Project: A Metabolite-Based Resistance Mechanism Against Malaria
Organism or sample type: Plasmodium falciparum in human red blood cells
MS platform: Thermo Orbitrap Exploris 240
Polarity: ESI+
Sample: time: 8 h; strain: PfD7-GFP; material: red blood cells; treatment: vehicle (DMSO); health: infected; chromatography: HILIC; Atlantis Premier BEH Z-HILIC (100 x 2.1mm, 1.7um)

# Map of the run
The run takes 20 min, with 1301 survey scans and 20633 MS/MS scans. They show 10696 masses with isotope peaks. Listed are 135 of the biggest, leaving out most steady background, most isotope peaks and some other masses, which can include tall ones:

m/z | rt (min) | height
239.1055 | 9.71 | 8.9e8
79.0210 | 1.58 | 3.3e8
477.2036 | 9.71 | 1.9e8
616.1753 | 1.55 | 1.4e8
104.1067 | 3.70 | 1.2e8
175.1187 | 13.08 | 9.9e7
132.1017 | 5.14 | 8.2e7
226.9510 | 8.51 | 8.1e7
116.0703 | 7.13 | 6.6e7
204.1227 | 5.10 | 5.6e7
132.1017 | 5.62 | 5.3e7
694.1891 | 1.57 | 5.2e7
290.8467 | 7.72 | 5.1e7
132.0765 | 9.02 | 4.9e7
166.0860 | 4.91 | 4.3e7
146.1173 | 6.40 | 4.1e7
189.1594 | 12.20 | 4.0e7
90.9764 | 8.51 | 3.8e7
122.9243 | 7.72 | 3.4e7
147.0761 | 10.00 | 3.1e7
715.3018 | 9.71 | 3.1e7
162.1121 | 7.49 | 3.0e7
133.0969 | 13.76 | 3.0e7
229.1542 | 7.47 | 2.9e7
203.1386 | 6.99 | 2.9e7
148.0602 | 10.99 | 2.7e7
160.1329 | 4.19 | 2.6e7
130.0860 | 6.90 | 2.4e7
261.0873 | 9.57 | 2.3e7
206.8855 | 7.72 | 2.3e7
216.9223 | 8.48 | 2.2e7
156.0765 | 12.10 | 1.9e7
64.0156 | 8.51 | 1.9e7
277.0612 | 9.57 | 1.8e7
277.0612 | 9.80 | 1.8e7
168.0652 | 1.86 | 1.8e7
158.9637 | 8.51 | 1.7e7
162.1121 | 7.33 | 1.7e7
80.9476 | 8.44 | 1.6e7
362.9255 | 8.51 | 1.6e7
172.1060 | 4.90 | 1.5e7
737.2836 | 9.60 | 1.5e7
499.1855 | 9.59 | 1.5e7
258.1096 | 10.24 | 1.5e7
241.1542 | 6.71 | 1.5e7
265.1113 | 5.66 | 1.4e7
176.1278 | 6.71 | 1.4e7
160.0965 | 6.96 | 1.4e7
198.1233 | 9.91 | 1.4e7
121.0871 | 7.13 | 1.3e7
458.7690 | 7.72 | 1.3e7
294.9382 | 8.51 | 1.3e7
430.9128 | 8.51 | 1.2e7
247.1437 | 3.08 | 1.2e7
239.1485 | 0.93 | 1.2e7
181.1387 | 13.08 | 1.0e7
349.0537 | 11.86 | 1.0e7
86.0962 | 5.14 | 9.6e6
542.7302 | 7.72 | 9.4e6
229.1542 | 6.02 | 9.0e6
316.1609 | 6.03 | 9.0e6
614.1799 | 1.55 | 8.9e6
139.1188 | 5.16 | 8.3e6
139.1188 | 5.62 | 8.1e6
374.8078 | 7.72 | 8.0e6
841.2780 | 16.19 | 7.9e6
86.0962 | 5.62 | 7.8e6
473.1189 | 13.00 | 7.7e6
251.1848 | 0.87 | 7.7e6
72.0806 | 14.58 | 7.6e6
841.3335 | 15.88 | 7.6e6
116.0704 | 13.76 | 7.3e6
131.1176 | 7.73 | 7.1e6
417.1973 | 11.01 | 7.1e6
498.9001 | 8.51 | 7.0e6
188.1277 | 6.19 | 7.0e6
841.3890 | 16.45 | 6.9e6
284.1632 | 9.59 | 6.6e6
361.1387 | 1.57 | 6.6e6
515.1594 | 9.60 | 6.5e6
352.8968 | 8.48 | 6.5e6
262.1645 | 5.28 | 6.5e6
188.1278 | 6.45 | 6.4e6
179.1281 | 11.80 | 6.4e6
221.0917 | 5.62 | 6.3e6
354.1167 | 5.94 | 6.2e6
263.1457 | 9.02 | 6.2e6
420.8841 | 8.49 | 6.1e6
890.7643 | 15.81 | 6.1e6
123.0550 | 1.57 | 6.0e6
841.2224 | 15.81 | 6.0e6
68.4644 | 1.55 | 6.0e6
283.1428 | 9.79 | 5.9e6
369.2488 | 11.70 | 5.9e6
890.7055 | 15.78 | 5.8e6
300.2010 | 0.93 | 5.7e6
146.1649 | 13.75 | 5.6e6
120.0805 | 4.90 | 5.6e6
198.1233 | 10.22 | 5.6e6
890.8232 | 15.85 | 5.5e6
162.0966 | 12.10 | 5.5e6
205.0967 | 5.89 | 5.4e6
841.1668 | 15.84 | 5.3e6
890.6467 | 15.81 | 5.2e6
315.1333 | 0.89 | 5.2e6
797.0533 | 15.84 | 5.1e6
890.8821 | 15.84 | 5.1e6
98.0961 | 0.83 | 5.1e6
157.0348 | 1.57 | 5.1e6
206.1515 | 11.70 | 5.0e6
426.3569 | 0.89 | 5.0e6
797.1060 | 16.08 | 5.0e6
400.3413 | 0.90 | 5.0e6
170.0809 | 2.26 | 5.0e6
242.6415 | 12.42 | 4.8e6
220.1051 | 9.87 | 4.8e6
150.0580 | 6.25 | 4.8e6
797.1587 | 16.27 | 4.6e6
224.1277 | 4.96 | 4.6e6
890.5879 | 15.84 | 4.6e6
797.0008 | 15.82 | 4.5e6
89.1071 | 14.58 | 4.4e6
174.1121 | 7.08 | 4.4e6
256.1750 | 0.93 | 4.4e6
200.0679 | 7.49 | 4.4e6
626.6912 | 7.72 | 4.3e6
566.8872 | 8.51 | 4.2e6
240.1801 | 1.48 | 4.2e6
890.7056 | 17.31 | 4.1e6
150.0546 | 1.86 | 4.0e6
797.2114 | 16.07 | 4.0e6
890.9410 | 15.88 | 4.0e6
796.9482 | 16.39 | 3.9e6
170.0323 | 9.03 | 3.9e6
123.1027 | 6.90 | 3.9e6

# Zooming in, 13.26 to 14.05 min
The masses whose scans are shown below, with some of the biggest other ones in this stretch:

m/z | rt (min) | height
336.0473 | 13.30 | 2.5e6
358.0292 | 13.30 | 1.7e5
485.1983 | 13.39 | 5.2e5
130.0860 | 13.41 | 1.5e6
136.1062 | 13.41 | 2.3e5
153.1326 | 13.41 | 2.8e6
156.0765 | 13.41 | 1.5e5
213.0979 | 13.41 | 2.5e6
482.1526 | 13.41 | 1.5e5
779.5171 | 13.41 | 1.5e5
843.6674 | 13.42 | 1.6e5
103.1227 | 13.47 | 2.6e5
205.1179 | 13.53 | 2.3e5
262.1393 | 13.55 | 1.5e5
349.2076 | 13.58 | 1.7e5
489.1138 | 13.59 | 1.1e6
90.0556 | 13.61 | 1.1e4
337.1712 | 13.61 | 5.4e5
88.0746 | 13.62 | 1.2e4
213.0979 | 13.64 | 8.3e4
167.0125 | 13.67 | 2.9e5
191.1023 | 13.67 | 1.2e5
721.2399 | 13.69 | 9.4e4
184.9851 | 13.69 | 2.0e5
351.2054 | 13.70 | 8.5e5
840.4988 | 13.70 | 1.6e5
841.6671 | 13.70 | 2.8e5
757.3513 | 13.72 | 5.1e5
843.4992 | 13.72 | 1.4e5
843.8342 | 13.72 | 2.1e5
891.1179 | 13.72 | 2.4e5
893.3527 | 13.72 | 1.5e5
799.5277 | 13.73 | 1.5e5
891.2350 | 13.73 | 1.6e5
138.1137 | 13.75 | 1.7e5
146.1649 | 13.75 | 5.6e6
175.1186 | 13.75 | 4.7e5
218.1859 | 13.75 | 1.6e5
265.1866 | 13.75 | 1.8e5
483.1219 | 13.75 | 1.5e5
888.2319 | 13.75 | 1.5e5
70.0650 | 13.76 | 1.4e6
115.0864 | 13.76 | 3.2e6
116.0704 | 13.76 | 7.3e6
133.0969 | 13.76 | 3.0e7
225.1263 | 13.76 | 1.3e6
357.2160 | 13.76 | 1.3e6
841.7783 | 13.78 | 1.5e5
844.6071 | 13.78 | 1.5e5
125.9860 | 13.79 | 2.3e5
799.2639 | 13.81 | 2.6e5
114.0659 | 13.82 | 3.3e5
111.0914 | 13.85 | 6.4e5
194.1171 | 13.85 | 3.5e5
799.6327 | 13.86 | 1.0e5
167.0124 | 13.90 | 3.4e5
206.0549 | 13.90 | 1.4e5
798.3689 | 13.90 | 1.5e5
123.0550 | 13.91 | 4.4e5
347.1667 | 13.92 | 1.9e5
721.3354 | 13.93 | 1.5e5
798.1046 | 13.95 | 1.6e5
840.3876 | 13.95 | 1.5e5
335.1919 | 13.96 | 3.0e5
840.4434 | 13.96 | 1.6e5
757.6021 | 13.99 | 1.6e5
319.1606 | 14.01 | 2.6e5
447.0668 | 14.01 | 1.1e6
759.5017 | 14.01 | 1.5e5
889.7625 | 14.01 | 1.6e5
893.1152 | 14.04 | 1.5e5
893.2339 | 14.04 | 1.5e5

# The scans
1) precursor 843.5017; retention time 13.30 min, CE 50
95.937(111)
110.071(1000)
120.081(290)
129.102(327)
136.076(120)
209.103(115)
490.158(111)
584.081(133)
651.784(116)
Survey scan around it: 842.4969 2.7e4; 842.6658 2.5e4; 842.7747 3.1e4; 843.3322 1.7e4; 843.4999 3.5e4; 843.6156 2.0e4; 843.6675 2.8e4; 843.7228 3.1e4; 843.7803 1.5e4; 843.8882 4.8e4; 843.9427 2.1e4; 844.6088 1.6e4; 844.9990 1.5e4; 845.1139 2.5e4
By mass alone: 129.102 C6H13N2O+, 110.071 C5H8N3+. Possible markers: 110.071 (histidine immonium). No confident formula. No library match. The spectrum may be mixed.

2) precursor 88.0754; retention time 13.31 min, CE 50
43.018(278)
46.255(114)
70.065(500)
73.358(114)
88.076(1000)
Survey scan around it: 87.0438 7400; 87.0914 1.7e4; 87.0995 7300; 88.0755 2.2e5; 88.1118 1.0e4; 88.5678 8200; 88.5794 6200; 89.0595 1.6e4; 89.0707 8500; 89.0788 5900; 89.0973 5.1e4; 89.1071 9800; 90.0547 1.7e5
Ion C4H10NO+, likely [M+H]+ of C4H9NO; structure open. Estimated probability 0.88.
Ranked candidates for C4H9NO [M+H]+:
- 0.24 Dimethylacetamide, CC(=O)N(C)C
- 0.07 3-aminobutan-2-one, CC(=O)C(C)N
- 0.04 pyrrolidin-3-ol, OC1CCNC1
- 0.03 2-(1-Aziridinyl)ethanol, OCCN1CC1
- 0.62 other
Peak formulas, by exact mass:
- 88.076 C4H10NO+ precursor
- 70.065 C4H8N+ (H2O lost)
- 43.018 C2H3O+ (C2H7N lost)

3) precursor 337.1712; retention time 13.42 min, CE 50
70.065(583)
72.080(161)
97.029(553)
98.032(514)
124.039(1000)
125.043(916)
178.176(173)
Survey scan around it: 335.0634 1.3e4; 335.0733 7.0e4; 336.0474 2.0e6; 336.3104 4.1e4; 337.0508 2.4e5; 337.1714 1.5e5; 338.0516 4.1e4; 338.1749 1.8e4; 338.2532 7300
Ion C12H25N4O7+, likely [M+H]+ of C12H24N4O7; structure open. This scan alone may not settle the call. Estimated probability 0.87. The spectrum may be mixed.
Peak formulas, by exact mass:
- 124.039 C6H6NO2+
- 97.029 C5H5O2+
- 72.080 C4H10N+
- 70.065 C4H8N+

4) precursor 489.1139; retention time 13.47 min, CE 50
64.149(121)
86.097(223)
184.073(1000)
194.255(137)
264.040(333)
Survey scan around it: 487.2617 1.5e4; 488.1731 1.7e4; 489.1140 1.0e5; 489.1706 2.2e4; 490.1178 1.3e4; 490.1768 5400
Ion formula C14H27N4O11P2+; adduct and structure open. Estimated probability 0.96.
Peak formulas, by exact mass:
- 184.073 C5H15NO4P+
- 86.097 C5H12N+

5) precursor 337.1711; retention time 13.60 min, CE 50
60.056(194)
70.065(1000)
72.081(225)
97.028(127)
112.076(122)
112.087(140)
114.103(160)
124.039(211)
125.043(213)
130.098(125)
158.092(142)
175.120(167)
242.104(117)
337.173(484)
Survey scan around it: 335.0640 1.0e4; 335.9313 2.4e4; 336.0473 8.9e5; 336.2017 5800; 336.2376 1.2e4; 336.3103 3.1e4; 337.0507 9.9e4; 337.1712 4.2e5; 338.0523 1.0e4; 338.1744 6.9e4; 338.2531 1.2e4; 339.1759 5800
Ion C12H25N4O7+, likely [M+H]+ of C12H24N4O7; structure open. Estimated probability 0.92.
Ranked candidates for C12H24N4O7 [M+H]+:
- 0.04 NC(N)=NCCCC(NCC(=O)C(O)C(O)C(O)CO)C(=O)O
- 0.04 N2-Fructopyranosylarginine, N=C(N)NCCCC(NCC1(O)OCC(O)C(O)C1O)C(=O)O
- 0.04 NC(N)=NCCCC(N)C(=O)OCC1OC(O)C(O)C(O)C1O
- 0.88 other
Peak formulas, by exact mass:
- 337.173 C12H25N4O7+ precursor
- 158.092 C6H12N3O2+
- 130.098 C5H12N3O+
- 124.039 C6H6NO2+
- 114.103 C5H12N3+
- 112.087 C5H10N3+
- 112.076 C6H10NO+
- 97.028 C5H5O2+
- 72.081 C4H10N+
- 70.065 C4H8N+

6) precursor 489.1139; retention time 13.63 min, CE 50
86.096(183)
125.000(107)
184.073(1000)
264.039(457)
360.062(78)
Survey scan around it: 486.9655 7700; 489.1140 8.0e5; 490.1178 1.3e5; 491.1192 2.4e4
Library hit: Citicoline; C14H27N4O11P2; [M]+; C[N+](C)(C)CCOP(=O)(O)OP(=O)(O)OCC1OC(n2ccc(N)nc2=O)C(O)C1O. A positional isomer or stereoisomer could give the same spectrum.
Peak formulas, by exact mass:
- 184.073 C5H15NO4P+ phosphocholine head group
- 125.000 C2H6O4P+
- 86.096 C5H12N+

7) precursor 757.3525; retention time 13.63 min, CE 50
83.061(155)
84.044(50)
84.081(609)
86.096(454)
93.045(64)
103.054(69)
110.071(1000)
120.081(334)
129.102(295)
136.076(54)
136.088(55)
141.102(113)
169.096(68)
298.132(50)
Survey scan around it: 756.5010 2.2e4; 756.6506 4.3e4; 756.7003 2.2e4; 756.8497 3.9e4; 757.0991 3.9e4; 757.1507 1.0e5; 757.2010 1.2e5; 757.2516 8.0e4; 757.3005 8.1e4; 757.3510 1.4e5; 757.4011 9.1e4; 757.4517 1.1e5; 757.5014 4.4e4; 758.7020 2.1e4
By mass alone: 141.102 C7H13N2O+, 136.076 C8H10NO+, 129.102 C6H13N2O+, 120.081 C8H10N+, 110.071 C5H8N3+, 103.054 C8H7+, 93.045 C5H5N2+, 86.096 C5H12N+, 84.081 C5H10N+, 83.061 C4H7N2+. Possible markers: 120.081 (phenylalanine immonium), 110.071 (histidine immonium), 86.096 (leucine or isoleucine immonium). No confident formula. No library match. The spectrum may be mixed.

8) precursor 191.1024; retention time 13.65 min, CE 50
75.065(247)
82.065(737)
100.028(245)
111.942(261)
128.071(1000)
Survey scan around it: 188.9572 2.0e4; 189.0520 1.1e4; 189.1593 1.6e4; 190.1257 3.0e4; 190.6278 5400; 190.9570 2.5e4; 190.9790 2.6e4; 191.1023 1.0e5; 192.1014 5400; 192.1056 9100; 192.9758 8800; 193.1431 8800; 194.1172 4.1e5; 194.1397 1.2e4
Ion C7H15N2O4+, likely [M+H]+ of C7H14N2O4; structure open. Estimated probability 0.89.
Ranked candidates for C7H14N2O4 [M+H]+:
- 0.48 2,6-diaminopimelic acid, NC(CCCC(N)C(=O)O)C(=O)O
- 0.52 other
Peak formulas, by exact mass:
- 128.071 C6H10NO2+ (CH5NO2 lost)
- 82.065 C5H8N+

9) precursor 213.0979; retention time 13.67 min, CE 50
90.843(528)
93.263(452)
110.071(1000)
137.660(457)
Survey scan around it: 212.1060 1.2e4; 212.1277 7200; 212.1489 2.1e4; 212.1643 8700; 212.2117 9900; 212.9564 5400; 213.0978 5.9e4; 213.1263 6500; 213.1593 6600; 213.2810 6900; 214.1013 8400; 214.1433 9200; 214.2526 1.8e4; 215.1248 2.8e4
Ion formula C8H13N4O3+; adduct and structure open. This scan alone may not settle the call. Much of the strong signal is not assigned to this ion.

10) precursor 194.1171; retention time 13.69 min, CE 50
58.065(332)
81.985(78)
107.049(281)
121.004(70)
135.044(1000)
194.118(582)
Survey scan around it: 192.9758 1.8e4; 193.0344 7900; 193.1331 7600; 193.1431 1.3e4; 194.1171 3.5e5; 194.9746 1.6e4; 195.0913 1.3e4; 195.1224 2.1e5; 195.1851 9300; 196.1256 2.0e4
Mass differences fit C3H9N to 135.044. By mass alone: 107.049 C7H7O+, 58.065 C3H8N+. No confident formula. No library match.

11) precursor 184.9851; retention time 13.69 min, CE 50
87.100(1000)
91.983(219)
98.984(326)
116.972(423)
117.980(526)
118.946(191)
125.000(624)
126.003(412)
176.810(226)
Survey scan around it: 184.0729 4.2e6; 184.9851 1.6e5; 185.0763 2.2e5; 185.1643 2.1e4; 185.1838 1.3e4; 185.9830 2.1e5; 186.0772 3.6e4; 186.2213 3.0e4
Likely inorganic or metal-containing ion. This scan alone may not settle the call. Estimated probability 0.78. The spectrum may be mixed.

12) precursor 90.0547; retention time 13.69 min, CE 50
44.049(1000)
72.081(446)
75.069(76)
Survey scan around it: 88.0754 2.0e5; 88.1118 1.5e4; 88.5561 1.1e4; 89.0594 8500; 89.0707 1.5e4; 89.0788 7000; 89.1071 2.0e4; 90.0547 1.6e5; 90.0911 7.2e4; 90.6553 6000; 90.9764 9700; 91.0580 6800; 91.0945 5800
Ion C3H8NO2+, likely [M+H]+ of C3H7NO2; structure open. Estimated probability 0.76.
Ranked candidates for C3H7NO2 [M+H]+:
- 0.14 Alanine, CC(N)C(=O)O
- 0.04 beta-Alanine, NCCC(=O)O
- 0.04 Sarcosine, CNCC(=O)O
- 0.78 other
Peak formulas, by exact mass:
- 44.049 C2H6N+ (CH2O2 lost)

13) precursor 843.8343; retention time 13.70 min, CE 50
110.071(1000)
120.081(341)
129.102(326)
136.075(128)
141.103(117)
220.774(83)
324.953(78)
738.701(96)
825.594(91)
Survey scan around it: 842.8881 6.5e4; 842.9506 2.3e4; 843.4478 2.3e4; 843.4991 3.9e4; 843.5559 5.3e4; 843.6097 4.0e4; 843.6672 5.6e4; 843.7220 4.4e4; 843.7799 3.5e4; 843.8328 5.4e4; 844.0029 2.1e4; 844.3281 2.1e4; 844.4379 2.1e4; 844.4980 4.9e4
By mass alone: 129.102 C6H13N2O+, 120.081 C8H10N+, 110.071 C5H8N3+. Possible markers: 120.081 (phenylalanine immonium), 110.071 (histidine immonium). No confident formula. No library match. The spectrum may be mixed.

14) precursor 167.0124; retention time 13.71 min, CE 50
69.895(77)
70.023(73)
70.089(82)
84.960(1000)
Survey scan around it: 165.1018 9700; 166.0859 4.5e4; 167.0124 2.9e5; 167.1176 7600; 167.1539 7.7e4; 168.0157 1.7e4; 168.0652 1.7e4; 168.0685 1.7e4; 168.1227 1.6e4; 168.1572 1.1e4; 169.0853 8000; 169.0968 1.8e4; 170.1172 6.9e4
Likely inorganic or metal-containing ion. Estimated probability 0.65.

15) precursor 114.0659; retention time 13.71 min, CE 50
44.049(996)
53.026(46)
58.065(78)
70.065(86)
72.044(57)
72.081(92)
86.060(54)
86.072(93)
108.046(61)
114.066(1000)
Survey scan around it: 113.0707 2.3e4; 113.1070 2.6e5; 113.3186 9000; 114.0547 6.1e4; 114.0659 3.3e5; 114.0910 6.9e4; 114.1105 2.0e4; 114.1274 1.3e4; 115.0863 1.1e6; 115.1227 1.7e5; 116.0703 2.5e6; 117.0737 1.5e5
[M+H]+ of C4H7N3O, probably Creatinine, CN1CC(=O)NC1=N. Estimated probability 0.86.
Ranked candidates for C4H7N3O [M+H]+:
- 0.86 Creatinine, CN1CC(=O)NC1=N
- 0.14 other
Peak formulas, by exact mass:
- 114.066 C4H8N3O+ precursor
- 86.072 C3H8N3+ (CO lost)
- 72.044 C3H6NO+ (CH2N2 lost)
- 58.065 C3H8N+ (CN2O lost)
- 44.049 C2H6N+ (C2H2N2O lost)

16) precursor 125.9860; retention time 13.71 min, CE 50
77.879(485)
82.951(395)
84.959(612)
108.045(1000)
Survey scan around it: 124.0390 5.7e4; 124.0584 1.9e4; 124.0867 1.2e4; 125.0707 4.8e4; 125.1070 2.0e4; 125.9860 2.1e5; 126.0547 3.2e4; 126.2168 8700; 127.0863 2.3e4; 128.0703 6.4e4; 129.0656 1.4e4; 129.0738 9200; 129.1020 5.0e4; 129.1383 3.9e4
Likely inorganic or metal-containing ion. Estimated probability 0.65.

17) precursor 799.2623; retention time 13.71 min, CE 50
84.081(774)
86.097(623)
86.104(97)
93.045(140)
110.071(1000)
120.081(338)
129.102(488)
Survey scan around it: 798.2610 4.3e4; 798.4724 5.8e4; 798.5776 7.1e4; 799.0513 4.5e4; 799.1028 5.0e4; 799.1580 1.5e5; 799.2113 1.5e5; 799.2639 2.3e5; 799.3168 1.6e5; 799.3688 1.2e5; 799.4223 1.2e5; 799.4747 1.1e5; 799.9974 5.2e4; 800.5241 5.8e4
By mass alone: 129.102 C6H13N2O+, 120.081 C8H10N+, 110.071 C5H8N3+, 93.045 C5H5N2+, 86.097 C5H12N+, 84.081 C5H10N+. Possible markers: 120.081 (phenylalanine immonium), 110.071 (histidine immonium), 86.097 (leucine or isoleucine immonium). No confident formula. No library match. The spectrum may be mixed.

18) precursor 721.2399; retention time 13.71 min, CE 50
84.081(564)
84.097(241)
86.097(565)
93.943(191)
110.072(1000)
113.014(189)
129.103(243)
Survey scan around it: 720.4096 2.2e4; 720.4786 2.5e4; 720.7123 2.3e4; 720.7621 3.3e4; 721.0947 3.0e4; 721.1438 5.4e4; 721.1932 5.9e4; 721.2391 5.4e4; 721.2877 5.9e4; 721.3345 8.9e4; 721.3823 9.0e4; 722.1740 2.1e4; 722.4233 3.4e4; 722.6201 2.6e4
By mass alone: 110.072 C5H8N3+, 86.097 C5H12N+, 84.081 C5H10N+. Possible markers: 110.072 (histidine immonium), 86.097 (leucine or isoleucine immonium), 84.081 (lysine or pipecolate immonium). No confident formula. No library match. The spectrum may be mixed.

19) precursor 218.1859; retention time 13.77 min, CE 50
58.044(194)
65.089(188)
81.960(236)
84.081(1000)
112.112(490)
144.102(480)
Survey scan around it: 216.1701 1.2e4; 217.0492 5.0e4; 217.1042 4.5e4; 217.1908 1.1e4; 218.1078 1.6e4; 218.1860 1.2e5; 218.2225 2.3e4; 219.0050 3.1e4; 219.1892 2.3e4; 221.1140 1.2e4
Ion C10H24N3O2+, likely [M+H]+ of C10H23N3O2; structure open. Estimated probability 0.96.
Ranked candidates for C10H23N3O2 [M+H]+:
- 0.35 Spermic acid 1, NCCCNCCCCNCCC(=O)O
- 0.04 3-hydroxypropionyl spermidine, NCCCNCCCCNC(=O)CCO
- 0.03 N-[4-(3-aminopropylamino)butyl]-2-methoxyacetamide, COCC(=O)NCCCCNCCCN
- 0.58 other
Peak formulas, by exact mass:
- 144.102 C7H14NO2+ (C3H10N2 lost)
- 112.112 C7H14N+
- 84.081 C5H10N+

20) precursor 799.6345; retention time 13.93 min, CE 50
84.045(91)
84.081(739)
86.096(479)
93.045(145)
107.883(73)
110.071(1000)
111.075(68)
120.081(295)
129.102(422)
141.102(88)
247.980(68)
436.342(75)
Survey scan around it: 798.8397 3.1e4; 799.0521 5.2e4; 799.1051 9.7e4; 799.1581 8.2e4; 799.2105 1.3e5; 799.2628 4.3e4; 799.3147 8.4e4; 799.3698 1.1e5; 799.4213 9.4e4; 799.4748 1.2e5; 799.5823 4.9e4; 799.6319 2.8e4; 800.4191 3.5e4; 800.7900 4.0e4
By mass alone: 129.102 C6H13N2O+, 120.081 C8H10N+, 110.071 C5H8N3+, 93.045 C5H5N2+, 86.096 C5H12N+, 84.081 C5H10N+, 84.045 C4H6NO+. Possible markers: 120.081 (phenylalanine immonium), 110.071 (histidine immonium), 86.096 (leucine or isoleucine immonium). No confident formula. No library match. The spectrum may be mixed.

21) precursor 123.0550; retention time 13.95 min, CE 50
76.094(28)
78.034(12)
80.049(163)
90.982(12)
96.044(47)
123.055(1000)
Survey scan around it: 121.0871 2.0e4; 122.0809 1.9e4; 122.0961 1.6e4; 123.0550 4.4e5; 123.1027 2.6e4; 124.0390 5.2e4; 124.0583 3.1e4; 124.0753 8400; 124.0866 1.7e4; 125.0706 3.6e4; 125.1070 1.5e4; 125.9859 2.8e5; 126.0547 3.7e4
Ion formula C6H7N2O+; adduct and structure open. Possibly formed in the source. Estimated probability 1.00.
Peak formulas, by exact mass:
- 123.055 C6H7N2O+ precursor
- 96.044 C5H6NO+ (HCN lost)
- 80.049 C5H6N+ (HNCO lost)
- 78.034 C5H4N+ (CH3NO lost)

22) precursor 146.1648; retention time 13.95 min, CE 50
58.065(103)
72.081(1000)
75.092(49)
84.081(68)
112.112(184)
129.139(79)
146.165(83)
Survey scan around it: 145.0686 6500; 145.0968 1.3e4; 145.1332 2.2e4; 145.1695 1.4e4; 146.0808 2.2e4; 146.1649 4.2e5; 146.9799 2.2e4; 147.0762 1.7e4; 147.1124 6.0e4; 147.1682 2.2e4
Putatively spermidine (C7H19N3, [M+H]+): NCCCCNCCCN.
Peak formulas, by exact mass:
- 146.165 C7H20N3+ precursor
- 129.139 C7H17N2+ (NH3 lost)
- 75.092 C3H11N2+ (C4H9N lost)
- 72.081 C4H10N+ (piece *CCCCN)
- 58.065 C3H8N+ (C4H12N2 lost)

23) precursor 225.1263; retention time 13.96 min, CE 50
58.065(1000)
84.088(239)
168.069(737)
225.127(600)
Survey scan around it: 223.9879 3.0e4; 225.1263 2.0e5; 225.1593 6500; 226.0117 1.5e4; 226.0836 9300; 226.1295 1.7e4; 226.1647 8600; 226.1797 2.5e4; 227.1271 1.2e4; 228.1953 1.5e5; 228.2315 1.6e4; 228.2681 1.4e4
Ion formula C8H21N2O3S+; adduct and structure open. Estimated probability 0.98.
Peak formulas, by exact mass:
- 225.127 C8H21N2O3S+ precursor
- 168.069 C5H14NO3S+ (C3H7N lost)
- 58.065 C3H8N+

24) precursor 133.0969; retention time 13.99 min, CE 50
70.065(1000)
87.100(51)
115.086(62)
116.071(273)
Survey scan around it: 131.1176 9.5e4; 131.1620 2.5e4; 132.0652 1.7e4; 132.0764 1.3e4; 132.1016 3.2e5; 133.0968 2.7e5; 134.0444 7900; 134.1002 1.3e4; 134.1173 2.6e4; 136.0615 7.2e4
[M+H]+ of C5H12N2O2, probably Ornithine, NCCCC(N)C(=O)O. Estimated probability 0.83.
Ranked candidates for C5H12N2O2 [M+H]+:
- 0.83 Ornithine, NCCCC(N)C(=O)O
- 0.17 other
Peak formulas, by exact mass:
- 116.071 C5H10NO2+ (NH3 lost)
- 115.086 C5H11N2O+ (H2O lost)
- 70.065 C4H8N+ (CH5NO2 lost)

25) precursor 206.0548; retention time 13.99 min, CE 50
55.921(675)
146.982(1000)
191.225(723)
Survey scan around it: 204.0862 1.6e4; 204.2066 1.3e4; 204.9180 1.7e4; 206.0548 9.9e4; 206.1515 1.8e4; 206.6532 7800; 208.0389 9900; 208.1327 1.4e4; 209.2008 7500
Ion formula probably C5H14NNaO4P+.

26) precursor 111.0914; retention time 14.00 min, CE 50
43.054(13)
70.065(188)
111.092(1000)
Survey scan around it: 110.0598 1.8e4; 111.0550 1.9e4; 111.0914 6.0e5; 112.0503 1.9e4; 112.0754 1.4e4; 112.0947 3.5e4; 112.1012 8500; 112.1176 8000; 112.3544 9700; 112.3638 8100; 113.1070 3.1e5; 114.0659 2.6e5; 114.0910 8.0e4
Ion formula C6H11N2+; adduct and structure open. This scan alone may not settle the call. Estimated probability 0.97.
Peak formulas, by exact mass:
- 111.092 C6H11N2+ precursor
- 70.065 C4H8N+ (C2H3N lost)
- 43.054 C3H7+ (C3H4N2 lost)

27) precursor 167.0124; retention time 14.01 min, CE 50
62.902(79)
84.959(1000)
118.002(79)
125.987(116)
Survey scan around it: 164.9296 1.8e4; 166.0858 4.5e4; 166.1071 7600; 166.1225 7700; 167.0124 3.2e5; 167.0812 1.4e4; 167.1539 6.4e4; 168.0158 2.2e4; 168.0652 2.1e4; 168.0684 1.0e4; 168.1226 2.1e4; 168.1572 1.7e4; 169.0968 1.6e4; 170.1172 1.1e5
Likely inorganic or metal-containing ion. Estimated probability 0.65.

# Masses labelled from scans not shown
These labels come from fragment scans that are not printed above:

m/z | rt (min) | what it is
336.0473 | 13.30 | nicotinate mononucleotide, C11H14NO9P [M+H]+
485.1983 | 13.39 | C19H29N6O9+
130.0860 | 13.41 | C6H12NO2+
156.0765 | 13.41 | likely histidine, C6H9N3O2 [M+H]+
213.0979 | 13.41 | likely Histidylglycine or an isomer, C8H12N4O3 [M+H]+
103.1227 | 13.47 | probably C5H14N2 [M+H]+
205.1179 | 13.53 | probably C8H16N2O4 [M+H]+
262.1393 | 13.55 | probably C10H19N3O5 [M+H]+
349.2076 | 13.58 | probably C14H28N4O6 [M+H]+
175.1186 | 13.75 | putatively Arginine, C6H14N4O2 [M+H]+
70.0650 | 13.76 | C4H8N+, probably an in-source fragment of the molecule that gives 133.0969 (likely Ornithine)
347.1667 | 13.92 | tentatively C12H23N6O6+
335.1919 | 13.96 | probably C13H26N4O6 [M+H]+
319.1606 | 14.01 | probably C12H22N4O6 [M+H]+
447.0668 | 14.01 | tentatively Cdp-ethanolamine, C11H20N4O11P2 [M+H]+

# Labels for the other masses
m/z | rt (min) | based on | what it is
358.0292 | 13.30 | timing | probably [M+Na]+ of the molecule that gives 336.0473 (nicotinate mononucleotide)
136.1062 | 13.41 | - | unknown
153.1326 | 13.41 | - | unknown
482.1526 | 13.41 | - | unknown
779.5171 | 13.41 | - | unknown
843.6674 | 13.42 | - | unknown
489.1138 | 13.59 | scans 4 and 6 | putatively Citicoline, C14H27N4O11P2 [M]+
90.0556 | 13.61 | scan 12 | probably C3H7NO2 [M+H]+
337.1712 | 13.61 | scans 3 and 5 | probably C12H24N4O7 [M+H]+ (the spectrum may be mixed)
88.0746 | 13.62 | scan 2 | probably C4H9NO [M+H]+
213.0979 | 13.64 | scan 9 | probably C8H13N4O3+ (the spectrum may be mixed)
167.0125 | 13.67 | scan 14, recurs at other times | probably an inorganic or metal-containing ion (perhaps background, or a peak's tail)
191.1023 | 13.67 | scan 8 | probably C7H14N2O4 [M+H]+
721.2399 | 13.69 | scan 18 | unknown
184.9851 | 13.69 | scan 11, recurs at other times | probably an inorganic or metal-containing ion (perhaps background, or a peak's tail)
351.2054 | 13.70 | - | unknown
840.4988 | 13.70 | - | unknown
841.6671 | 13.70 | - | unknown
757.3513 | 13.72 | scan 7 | unknown
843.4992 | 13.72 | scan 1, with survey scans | probably an isotope peak of 843.1642
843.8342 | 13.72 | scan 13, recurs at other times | unknown (perhaps background, or a peak's tail)
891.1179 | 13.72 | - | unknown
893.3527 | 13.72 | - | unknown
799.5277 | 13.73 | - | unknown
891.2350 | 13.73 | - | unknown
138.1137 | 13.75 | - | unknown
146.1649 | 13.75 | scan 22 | putatively spermidine, C7H19N3 [M+H]+
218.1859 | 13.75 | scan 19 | probably C10H23N3O2 [M+H]+
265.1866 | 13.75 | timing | probably [2M+H]+ of the molecule that gives 133.0969 (likely Ornithine)
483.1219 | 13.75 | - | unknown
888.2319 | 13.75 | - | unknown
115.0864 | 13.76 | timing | probably [M+H-H2O]+ of the molecule that gives 133.0969 (likely Ornithine)
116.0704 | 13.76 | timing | probably [M+H-NH3]+ of the molecule that gives 133.0969 (likely Ornithine)
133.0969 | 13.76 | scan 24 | likely Ornithine, C5H12N2O2 [M+H]+
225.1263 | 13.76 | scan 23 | C8H21N2O3S+
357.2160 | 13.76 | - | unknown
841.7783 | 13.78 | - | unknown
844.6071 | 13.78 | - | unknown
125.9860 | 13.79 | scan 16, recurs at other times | probably an inorganic or metal-containing ion (perhaps background, or a peak's tail)
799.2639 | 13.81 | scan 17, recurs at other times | unknown (perhaps background, or a peak's tail)
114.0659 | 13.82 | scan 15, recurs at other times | likely Creatinine, C4H7N3O [M+H]+ (perhaps background, or a peak's tail)
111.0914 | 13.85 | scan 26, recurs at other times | probably C6H11N2+ (perhaps background, or a peak's tail)
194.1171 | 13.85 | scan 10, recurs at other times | unknown (perhaps background, or a peak's tail)
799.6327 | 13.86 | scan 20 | unknown
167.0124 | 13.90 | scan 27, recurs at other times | probably an inorganic or metal-containing ion (perhaps background, or a peak's tail)
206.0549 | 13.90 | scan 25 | tentatively C5H14NNaO4P+
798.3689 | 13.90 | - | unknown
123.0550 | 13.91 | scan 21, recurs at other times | C6H7N2O+ (perhaps background, or a peak's tail)
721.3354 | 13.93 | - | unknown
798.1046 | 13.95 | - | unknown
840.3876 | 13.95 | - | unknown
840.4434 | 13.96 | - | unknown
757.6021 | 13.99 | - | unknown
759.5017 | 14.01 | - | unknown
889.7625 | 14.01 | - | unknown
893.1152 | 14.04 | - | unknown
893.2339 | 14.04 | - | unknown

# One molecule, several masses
- At 13.30 min, 2 masses probably come from one molecule, nicotinate mononucleotide (C11H14NO9P): 336.0473 [M+H]+ and 358.0292 [M+Na]+.
- At 13.76 min, 5 masses probably come from one molecule, likely Ornithine (C5H12N2O2): 133.0969 [M+H]+, 115.0864 [M+H-H2O]+, 265.1866 [2M+H]+, 116.0704 [M+H-NH3]+ and 70.0650 fragment.